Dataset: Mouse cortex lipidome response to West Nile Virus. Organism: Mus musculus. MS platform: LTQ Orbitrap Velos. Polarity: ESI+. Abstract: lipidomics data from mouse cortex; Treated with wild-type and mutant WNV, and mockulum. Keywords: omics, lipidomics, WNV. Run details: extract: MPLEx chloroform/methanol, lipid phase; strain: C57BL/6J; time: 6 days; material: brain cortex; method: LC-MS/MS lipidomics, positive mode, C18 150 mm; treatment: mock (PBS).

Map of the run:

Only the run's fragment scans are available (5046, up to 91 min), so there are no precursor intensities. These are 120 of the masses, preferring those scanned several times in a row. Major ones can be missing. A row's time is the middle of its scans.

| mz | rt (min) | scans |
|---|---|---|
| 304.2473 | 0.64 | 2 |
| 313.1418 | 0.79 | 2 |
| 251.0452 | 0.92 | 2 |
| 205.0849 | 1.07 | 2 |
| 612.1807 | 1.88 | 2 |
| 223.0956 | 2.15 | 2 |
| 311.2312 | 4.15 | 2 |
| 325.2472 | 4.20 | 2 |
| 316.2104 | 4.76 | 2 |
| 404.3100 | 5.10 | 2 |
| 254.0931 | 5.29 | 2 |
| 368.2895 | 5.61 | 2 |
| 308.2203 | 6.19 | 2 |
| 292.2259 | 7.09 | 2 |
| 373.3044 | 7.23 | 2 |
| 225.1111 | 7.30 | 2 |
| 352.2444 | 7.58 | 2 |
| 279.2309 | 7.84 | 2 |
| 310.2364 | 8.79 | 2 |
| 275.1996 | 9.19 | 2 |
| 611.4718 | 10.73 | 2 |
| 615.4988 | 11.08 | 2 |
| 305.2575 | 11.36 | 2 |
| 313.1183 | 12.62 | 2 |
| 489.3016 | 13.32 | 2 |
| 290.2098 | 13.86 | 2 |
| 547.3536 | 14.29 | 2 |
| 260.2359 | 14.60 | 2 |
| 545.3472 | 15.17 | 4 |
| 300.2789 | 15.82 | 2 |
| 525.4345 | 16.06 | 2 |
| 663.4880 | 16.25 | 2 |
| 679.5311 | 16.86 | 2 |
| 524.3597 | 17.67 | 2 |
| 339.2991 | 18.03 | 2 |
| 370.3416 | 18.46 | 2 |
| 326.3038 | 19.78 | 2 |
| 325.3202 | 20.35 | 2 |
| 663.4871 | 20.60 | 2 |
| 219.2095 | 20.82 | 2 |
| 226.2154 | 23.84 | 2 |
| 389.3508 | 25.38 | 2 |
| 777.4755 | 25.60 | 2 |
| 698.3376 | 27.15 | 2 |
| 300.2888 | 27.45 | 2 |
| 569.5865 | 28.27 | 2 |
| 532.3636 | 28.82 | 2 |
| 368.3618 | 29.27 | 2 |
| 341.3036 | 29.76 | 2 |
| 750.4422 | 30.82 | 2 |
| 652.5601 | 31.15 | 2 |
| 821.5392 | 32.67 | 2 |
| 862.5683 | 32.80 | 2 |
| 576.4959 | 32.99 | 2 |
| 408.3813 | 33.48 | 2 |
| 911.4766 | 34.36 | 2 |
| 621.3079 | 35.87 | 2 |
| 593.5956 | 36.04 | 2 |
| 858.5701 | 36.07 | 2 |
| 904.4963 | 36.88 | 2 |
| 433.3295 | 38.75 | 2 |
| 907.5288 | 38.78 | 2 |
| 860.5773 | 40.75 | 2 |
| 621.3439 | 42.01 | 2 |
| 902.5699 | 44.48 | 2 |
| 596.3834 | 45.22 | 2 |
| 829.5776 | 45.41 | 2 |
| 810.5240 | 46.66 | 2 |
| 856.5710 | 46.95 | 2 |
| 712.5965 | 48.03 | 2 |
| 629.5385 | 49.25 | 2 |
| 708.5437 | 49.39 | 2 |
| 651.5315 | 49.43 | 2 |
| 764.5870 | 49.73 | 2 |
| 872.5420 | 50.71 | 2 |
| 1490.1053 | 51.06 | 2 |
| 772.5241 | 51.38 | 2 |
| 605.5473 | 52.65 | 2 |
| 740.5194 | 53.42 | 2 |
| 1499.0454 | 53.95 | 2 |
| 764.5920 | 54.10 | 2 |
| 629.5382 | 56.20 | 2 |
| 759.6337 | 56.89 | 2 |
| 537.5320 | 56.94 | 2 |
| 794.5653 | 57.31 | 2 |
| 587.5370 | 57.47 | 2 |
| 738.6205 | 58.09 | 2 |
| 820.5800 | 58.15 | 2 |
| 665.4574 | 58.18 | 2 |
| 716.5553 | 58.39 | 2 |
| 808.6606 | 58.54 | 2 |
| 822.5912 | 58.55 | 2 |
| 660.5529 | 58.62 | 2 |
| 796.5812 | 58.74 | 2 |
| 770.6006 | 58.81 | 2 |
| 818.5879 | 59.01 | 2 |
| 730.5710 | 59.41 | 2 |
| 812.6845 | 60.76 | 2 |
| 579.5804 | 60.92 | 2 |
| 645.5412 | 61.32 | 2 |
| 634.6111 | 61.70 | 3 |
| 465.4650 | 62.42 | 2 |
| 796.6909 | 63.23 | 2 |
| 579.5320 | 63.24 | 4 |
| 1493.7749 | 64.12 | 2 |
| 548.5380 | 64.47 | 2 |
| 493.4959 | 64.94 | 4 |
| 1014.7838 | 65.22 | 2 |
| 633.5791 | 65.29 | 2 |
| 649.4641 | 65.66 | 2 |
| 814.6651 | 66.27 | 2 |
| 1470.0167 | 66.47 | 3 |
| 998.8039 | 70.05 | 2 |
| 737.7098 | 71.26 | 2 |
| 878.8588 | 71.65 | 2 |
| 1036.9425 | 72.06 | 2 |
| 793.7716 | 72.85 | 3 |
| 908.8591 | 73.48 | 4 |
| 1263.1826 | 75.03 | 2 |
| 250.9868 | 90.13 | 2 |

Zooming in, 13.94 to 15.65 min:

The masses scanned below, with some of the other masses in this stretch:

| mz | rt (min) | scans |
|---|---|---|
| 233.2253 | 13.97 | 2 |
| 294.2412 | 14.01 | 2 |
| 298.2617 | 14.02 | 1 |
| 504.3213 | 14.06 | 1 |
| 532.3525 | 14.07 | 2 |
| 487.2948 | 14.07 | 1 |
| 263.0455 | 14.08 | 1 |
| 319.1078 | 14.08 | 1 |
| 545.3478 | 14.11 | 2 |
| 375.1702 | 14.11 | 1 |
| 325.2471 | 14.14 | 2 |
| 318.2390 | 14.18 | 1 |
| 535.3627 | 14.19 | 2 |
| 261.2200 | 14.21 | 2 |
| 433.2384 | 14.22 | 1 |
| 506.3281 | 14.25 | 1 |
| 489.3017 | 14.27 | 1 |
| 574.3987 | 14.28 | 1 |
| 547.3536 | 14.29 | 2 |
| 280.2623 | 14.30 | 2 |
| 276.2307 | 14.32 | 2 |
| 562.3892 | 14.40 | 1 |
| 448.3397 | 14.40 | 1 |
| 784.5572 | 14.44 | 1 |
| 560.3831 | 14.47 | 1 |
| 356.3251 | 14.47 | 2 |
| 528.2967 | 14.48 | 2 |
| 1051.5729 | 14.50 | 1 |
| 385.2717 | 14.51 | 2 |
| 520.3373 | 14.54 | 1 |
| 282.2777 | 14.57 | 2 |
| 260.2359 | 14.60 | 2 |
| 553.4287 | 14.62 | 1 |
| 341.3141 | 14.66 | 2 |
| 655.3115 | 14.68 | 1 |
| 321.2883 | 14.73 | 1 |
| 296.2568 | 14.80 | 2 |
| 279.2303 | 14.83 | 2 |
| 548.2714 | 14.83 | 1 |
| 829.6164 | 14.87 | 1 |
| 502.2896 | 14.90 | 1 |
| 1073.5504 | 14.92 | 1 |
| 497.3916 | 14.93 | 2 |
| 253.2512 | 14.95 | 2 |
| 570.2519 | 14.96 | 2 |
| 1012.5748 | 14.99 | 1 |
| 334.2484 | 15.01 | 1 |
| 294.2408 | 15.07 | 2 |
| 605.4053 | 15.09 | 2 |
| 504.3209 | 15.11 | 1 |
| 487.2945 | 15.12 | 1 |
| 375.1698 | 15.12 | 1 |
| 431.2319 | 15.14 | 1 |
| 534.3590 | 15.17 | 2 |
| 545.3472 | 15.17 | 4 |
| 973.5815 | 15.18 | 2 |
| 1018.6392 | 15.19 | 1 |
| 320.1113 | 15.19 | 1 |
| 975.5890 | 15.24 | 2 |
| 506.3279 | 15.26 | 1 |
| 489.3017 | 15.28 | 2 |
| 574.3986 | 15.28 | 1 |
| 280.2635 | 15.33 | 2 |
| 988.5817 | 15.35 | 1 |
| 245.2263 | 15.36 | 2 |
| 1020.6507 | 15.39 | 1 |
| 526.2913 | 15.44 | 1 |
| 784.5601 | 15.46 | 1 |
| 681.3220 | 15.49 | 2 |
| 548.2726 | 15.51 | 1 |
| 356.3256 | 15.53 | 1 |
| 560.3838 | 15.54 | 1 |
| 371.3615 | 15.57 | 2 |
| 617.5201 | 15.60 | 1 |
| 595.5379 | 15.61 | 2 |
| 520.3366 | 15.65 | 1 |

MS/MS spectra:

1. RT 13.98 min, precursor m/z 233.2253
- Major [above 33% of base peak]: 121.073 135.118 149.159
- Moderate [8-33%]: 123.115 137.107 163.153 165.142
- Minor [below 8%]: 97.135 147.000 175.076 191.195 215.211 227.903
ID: Ion formula C17H29+; adduct and structure open. A better scan would help confirm this. Much of the strong signal is not assigned to this ion.

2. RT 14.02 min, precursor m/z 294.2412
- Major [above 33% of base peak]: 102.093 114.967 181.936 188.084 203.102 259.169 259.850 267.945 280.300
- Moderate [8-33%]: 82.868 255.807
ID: Ion formula C18H32NO2+; adduct and structure open. A better scan would help confirm this. Much of the strong signal is not assigned to this ion.

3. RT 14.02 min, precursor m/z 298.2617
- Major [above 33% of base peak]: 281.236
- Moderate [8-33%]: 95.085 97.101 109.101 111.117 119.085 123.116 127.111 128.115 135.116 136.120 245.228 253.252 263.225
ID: Neutral losses: NH3 to 281.236, H2O + NH3 to 263.225. Small ions: 97.101 C7H13+, 95.085 C7H11+. No formula scored well. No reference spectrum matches.

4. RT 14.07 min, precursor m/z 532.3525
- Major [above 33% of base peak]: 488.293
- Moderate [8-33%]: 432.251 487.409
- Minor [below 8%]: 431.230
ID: Formula candidates: C31H51NO4P+ 0.51. Top candidate: [M+H]+ of C31H50NO4P. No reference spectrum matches.

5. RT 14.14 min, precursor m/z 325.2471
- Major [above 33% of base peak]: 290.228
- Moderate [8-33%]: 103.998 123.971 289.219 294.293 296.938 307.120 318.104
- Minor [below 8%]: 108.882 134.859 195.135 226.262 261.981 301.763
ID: Ion formula probably C18H33N2O3+. A better scan would help confirm this. Much of the strong signal is not assigned to this ion.

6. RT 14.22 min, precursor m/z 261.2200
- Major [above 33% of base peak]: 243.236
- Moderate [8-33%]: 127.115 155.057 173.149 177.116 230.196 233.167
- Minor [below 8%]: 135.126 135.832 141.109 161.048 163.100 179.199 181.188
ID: Ion formula C18H29O+; adduct and structure open. A better scan would help confirm this. Much of the strong signal is not assigned to this ion.

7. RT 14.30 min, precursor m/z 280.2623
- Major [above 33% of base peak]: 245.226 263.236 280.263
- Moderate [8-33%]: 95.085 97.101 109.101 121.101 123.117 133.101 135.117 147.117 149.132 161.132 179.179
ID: Likely formula C18H33NO ([M+H]+, ion C18H34NO+). Class: Fatty Acyls.
Assigned peaks: 95.085: C7H11+; 97.101: C7H13+; 109.101: C8H13+; 121.101: C9H13+; 123.117: C9H15+; 133.101: C10H13+; 135.117: C10H15+; 147.117: C11H15+; 149.132: C11H17+; 179.179: C13H23+; 245.226: C18H29+ loss of H2O + NH3; 263.236: C18H31O+ loss of NH3; 280.263: precursor

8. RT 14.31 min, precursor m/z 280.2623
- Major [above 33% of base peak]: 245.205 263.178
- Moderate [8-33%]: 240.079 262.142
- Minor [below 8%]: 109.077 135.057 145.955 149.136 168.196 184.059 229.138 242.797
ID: Ion formula C18H34NO+; adduct and structure open. A better scan would help confirm this. Much of the strong signal is not assigned to this ion.

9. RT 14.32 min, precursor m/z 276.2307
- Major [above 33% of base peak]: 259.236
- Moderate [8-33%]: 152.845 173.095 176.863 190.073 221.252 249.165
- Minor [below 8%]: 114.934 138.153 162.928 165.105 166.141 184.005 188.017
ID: Ion formula C18H30NO+; adduct and structure open. A better scan would help confirm this. Much of the strong signal is not assigned to this ion.

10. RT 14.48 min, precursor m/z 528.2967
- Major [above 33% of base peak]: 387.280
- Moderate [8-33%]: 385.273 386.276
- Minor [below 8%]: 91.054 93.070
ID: Ion formula probably C27H45NO7P+. What was isolated is the M+2 isotope of that ion.

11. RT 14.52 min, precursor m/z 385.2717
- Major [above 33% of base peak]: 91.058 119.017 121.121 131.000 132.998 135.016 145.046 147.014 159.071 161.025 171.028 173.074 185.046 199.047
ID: Ion formula C25H37O3+; adduct and structure open. A better scan would help confirm this. Much of the strong signal is not assigned to this ion.

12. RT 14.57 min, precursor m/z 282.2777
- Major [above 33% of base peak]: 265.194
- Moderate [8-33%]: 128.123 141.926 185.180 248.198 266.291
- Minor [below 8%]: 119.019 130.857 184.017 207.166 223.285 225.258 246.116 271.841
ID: Ion formula probably C18H36NO+. Much of the strong signal is not assigned to this ion.

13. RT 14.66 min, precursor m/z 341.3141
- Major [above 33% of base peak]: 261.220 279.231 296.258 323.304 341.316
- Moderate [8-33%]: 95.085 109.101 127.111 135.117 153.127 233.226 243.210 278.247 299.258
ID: Ion formula probably C20H41N2O2+. The call may need more than this one scan.
Assigned peaks: 95.085: C7H11+; 109.101: C8H13+; 127.111: C8H15O+; 135.117: C10H15+; 153.127: C10H17O+; 233.226: C17H29+; 278.247: C18H32NO+; 296.258: C18H34NO2+ loss of C2H7N; 323.304: C20H39N2O+ loss of H2O; 341.316: precursor

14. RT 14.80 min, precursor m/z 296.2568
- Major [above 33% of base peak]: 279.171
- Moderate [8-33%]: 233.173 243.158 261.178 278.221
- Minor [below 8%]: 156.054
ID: Ion formula C18H34NO2+; adduct and structure open. A better scan would help confirm this. Much of the strong signal is not assigned to this ion.

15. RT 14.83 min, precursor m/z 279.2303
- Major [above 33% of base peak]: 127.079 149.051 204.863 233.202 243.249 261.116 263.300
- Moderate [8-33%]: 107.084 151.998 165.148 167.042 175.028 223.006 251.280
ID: Ion formula C18H31O2+; adduct and structure open. A better scan would help confirm this. Much of the strong signal is not assigned to this ion.

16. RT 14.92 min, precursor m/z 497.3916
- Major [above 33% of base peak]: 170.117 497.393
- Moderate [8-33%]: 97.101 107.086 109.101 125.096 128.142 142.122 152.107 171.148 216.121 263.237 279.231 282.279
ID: Small ions: 152.107 C9H14NO+, 125.096 C8H13O+, 109.101 C8H13+, 107.086 C8H11+, 97.101 C7H13+. No formula scored well. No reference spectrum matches.

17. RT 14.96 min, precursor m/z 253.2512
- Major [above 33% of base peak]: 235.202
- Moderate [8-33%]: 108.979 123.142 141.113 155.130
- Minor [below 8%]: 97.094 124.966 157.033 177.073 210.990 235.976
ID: Ion formula C17H33O+; adduct and structure open. A better scan would help confirm this. Much of the strong signal is not assigned to this ion.

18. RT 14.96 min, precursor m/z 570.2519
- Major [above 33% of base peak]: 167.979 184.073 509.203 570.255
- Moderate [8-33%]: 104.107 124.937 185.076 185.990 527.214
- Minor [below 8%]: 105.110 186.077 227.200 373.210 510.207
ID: Small ions: 104.107 C5H14NO+. Often a marker: 104.107 (choline); isomers are possible. No formula scored well. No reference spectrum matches.

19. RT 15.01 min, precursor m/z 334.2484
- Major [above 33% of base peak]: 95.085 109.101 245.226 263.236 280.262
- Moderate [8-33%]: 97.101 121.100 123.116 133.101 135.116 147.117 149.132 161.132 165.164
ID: Small ions: 165.164 C12H21+, 161.132 C12H17+, 149.132 C11H17+, 147.117 C11H15+, 135.116 C10H15+, 133.101 C10H13+, 123.116 C9H15+, 121.100 C9H13+, 109.101 C8H13+, 97.101 C7H13+, 95.085 C7H11+. No formula scored well. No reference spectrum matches.

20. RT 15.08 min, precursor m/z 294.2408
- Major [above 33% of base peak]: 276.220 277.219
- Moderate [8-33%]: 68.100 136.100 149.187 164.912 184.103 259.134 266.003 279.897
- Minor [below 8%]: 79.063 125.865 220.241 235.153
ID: Ion formula probably C18H32NO2+. A better scan would help confirm this. Much of the strong signal is not assigned to this ion.

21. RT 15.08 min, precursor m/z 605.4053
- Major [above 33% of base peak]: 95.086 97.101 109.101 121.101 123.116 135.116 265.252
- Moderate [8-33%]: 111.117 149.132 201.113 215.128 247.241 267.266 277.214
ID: Small ions: 149.132 C11H17+, 135.116 C10H15+, 123.116 C9H15+, 121.101 C9H13+, 111.117 C8H15+, 109.101 C8H13+, 97.101 C7H13+, 95.086 C7H11+. No formula scored well. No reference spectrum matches.

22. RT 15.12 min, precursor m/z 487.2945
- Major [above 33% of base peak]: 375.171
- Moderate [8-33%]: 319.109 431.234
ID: [M+H]+ of C29H43O4P; best candidate, uncertain: CC(C)(C)c1cc2c(c(C(C)(C)C)c1)OP(=O)(O)Oc1c(cc(C(C)(C)C)cc1C(C)(C)C)C2. Class: Organic phosphoric acids and derivatives.
Ranked candidates for C29H43O4P [M+H]+: CC(C)(C)c1cc2c(c(C(C)(C)C)c1)OP(=O)(O)Oc1c(cc(C(C)(C)C)cc1C(C)(C)C)C2 54%; CC(C)(C)c1ccc2c(C(C)(C)C)c1Cc1c(C(C)(C)C)ccc(c1C(C)(C)C)OP(=O)(O)O2 4%; COP1(=O)Oc2c(cc(C(C)(C)C)cc2C(C)(C)C)-c2cc(C(C)(C)C)cc(C(C)(C)C)c2O1 4%; CC(C)(C)c1cc2c(c(C(C)(C)C)c1)Cc1c(cc(C(C)(C)C)cc1C(C)(C)C)OP(=O)(O)O2 4%; not listed 34%
Assigned peaks: 319.109: C17H20O4P+; 375.171: C21H28O4P+; 431.234: C25H36O4P+ loss of C4H8

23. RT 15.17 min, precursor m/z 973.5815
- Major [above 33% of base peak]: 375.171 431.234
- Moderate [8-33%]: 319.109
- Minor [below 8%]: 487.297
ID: Elutes with scan 22, and together they fit one molecule, C29H43O4P, as [M+H]+ there and [2M+H]+ here. That would make the ion C58H87O8P2+.
Assigned peaks: 319.109: C17H20O4P+; 375.171: C21H28O4P+; 487.297: C29H44O4P+

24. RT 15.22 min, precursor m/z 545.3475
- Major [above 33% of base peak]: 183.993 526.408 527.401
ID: Ion formula probably C31H50N2O4P+. Another ion of the same compound would help confirm this. Much of the strong signal is not assigned to this ion.

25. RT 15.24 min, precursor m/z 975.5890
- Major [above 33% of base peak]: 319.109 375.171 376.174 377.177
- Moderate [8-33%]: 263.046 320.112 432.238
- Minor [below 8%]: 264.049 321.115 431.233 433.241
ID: Ion formula probably C58H87O8P2+. What was isolated is the M+2 isotope of that ion.

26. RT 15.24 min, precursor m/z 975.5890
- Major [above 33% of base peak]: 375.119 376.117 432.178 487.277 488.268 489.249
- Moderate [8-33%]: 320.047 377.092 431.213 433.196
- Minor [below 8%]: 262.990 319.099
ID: Ion formula probably C58H87O8P2+. What was isolated is the M+2 isotope of that ion.

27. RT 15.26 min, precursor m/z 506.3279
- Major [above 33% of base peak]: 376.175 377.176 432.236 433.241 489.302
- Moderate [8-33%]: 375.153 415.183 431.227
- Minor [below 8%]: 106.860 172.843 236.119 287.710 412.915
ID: Neutral losses: NH3 to 489.302. Formula candidates: C29H48NO4S+ 0.39. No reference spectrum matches.

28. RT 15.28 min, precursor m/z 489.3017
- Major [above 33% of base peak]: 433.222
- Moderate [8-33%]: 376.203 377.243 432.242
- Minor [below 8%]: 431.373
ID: Ion formula probably C29H44O4P+. What was isolated is the M+2 isotope of that ion.

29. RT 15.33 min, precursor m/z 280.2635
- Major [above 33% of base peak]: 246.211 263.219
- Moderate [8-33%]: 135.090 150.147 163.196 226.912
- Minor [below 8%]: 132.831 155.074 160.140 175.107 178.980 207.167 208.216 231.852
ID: Ion formula probably C18H34NO+. A better scan would help confirm this. Much of the strong signal is not assigned to this ion.

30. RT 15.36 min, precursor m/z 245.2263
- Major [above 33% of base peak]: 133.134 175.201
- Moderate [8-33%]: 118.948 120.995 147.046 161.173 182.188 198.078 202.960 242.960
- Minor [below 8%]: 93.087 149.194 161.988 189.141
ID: Ion formula probably C18H29+. A better scan would help confirm this. Much of the strong signal is not assigned to this ion.

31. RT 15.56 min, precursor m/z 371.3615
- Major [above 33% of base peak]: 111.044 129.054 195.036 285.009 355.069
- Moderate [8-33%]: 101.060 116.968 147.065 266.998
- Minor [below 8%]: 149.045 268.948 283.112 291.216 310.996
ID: Small ions: 129.054 C6H9O3+, 111.044 C6H7O2+, 101.060 C5H9O2+. No formula scored well. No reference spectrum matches.

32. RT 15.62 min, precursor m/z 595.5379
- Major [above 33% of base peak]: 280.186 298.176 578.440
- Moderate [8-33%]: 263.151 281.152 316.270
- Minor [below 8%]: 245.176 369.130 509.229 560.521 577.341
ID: Ion formula C36H71N2O4+; adduct and structure open. A better scan would help confirm this. Much of the strong signal is not assigned to this ion.

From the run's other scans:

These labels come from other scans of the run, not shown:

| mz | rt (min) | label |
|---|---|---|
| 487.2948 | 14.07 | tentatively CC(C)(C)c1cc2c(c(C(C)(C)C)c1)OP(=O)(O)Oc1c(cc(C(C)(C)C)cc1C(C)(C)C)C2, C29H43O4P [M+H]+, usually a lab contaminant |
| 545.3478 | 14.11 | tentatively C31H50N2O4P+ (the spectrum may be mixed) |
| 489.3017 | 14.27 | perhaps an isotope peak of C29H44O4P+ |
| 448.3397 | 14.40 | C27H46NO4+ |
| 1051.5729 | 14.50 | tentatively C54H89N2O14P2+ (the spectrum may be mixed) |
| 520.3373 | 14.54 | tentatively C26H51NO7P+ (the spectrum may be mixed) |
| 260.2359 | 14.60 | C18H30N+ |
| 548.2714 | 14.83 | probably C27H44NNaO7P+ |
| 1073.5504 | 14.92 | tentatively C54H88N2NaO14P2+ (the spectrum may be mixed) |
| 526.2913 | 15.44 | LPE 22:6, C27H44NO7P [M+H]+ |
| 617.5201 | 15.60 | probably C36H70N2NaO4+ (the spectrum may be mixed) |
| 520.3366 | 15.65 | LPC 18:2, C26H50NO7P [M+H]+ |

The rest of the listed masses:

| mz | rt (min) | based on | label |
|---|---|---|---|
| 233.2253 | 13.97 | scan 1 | probably C17H29+ (the spectrum may be mixed) |
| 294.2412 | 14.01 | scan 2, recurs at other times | probably C18H32NO2+ (the spectrum may be mixed) (perhaps background, or a peak's tail) |
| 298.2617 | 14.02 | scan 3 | no label |
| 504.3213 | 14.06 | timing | probably [M+NH4]+ of the molecule that gives 487.2948 (C29H43O4P), usually a lab contaminant |
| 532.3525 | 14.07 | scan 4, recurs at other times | no label (perhaps background, or a peak's tail) |
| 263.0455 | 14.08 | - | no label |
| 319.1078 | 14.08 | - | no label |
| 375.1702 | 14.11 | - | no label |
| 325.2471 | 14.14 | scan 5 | tentatively C18H33N2O3+ (the spectrum may be mixed) |
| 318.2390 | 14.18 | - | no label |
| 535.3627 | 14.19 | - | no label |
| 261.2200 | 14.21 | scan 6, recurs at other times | probably C18H29O+ (the spectrum may be mixed) (perhaps background, or a peak's tail) |
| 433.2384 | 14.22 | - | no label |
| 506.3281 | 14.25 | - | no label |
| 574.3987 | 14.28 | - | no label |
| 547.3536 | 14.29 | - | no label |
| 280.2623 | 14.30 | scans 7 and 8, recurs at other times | probably C18H33NO [M+H]+ (perhaps background, or a peak's tail) |
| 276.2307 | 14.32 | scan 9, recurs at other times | probably C18H30NO+ (the spectrum may be mixed) (perhaps background, or a peak's tail) |
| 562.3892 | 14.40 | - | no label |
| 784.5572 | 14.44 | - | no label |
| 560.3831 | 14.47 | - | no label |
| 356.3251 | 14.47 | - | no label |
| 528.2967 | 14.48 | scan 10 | perhaps an isotope peak of C27H45NO7P+ |
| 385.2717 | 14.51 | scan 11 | probably C25H37O3+ (the spectrum may be mixed) |
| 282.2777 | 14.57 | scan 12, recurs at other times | tentatively C18H36NO+ (the spectrum may be mixed) (perhaps background, or a peak's tail) |
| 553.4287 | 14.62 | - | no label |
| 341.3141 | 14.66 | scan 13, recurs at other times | tentatively C20H41N2O2+ (perhaps background, or a peak's tail) |
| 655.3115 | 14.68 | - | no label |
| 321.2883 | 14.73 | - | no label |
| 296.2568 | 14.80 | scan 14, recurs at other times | probably C18H34NO2+ (the spectrum may be mixed) (perhaps background, or a peak's tail) |
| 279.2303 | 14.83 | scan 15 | probably C18H31O2+ (the spectrum may be mixed) |
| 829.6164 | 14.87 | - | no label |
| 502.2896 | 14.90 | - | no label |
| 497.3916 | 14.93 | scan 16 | no label |
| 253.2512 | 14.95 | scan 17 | probably C17H33O+ (the spectrum may be mixed) |
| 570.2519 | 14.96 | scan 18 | no label |
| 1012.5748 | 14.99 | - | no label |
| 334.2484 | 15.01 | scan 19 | no label |
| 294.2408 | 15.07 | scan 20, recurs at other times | tentatively C18H32NO2+ (the spectrum may be mixed) (perhaps background, or a peak's tail) |
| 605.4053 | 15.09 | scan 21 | no label |
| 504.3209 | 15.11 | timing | probably [M+NH4]+ of the molecule that gives 487.2945 (C29H43O4P), usually a lab contaminant |
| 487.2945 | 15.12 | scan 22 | tentatively CC(C)(C)c1cc2c(c(C(C)(C)C)c1)OP(=O)(O)Oc1c(cc(C(C)(C)C)cc1C(C)(C)C)C2, C29H43O4P [M+H]+, usually a lab contaminant |
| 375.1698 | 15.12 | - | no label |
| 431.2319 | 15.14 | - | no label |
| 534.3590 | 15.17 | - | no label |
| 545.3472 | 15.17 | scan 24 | tentatively C31H50N2O4P+ (the spectrum may be mixed) |
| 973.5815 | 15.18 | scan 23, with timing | probably [2M+H]+ of the molecule that gives 487.2945 (C29H43O4P), usually a lab contaminant |
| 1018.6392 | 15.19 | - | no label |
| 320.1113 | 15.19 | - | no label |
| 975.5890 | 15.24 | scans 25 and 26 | perhaps an isotope peak of C58H87O8P2+ |
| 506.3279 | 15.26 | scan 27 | no label |
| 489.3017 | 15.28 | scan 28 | perhaps an isotope peak of C29H44O4P+ |
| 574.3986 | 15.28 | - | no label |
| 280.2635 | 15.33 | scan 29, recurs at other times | tentatively C18H34NO+ (the spectrum may be mixed) (perhaps background, or a peak's tail) |
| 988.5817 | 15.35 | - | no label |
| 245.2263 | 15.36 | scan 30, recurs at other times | tentatively C18H29+ (the spectrum may be mixed) (perhaps background, or a peak's tail) |
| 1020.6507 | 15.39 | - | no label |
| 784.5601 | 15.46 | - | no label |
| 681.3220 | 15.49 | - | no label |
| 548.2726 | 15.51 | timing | probably [M+Na]+ of the molecule that gives 526.2913 (LPE 22:6) |
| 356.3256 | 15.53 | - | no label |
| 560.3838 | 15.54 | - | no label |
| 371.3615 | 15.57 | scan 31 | no label |
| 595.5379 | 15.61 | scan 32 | probably C36H71N2O4+ (the spectrum may be mixed) |

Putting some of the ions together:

- At 14.07 min, 2 masses probably come from one molecule, tentatively CC(C)(C)c1cc2c(c(C(C)(C)C)c1)OP(=O)(O)Oc1c(cc(C(C)(C)C)cc1C(C)(C)C)C2 (C29H43O4P), usually a lab contaminant: 487.2948 [M+H]+ and 504.3213 [M+NH4]+.
- At 15.12 min, 3 masses probably come from one molecule, tentatively CC(C)(C)c1cc2c(c(C(C)(C)C)c1)OP(=O)(O)Oc1c(cc(C(C)(C)C)cc1C(C)(C)C)C2 (C29H43O4P), usually a lab contaminant: 487.2945 [M+H]+, 504.3209 [M+NH4]+ and 973.5815 [2M+H]+.
- At 15.44 min, 2 masses probably come from one molecule, LPE 22:6 (C27H44NO7P): 526.2913 [M+H]+ and 548.2726 [M+Na]+.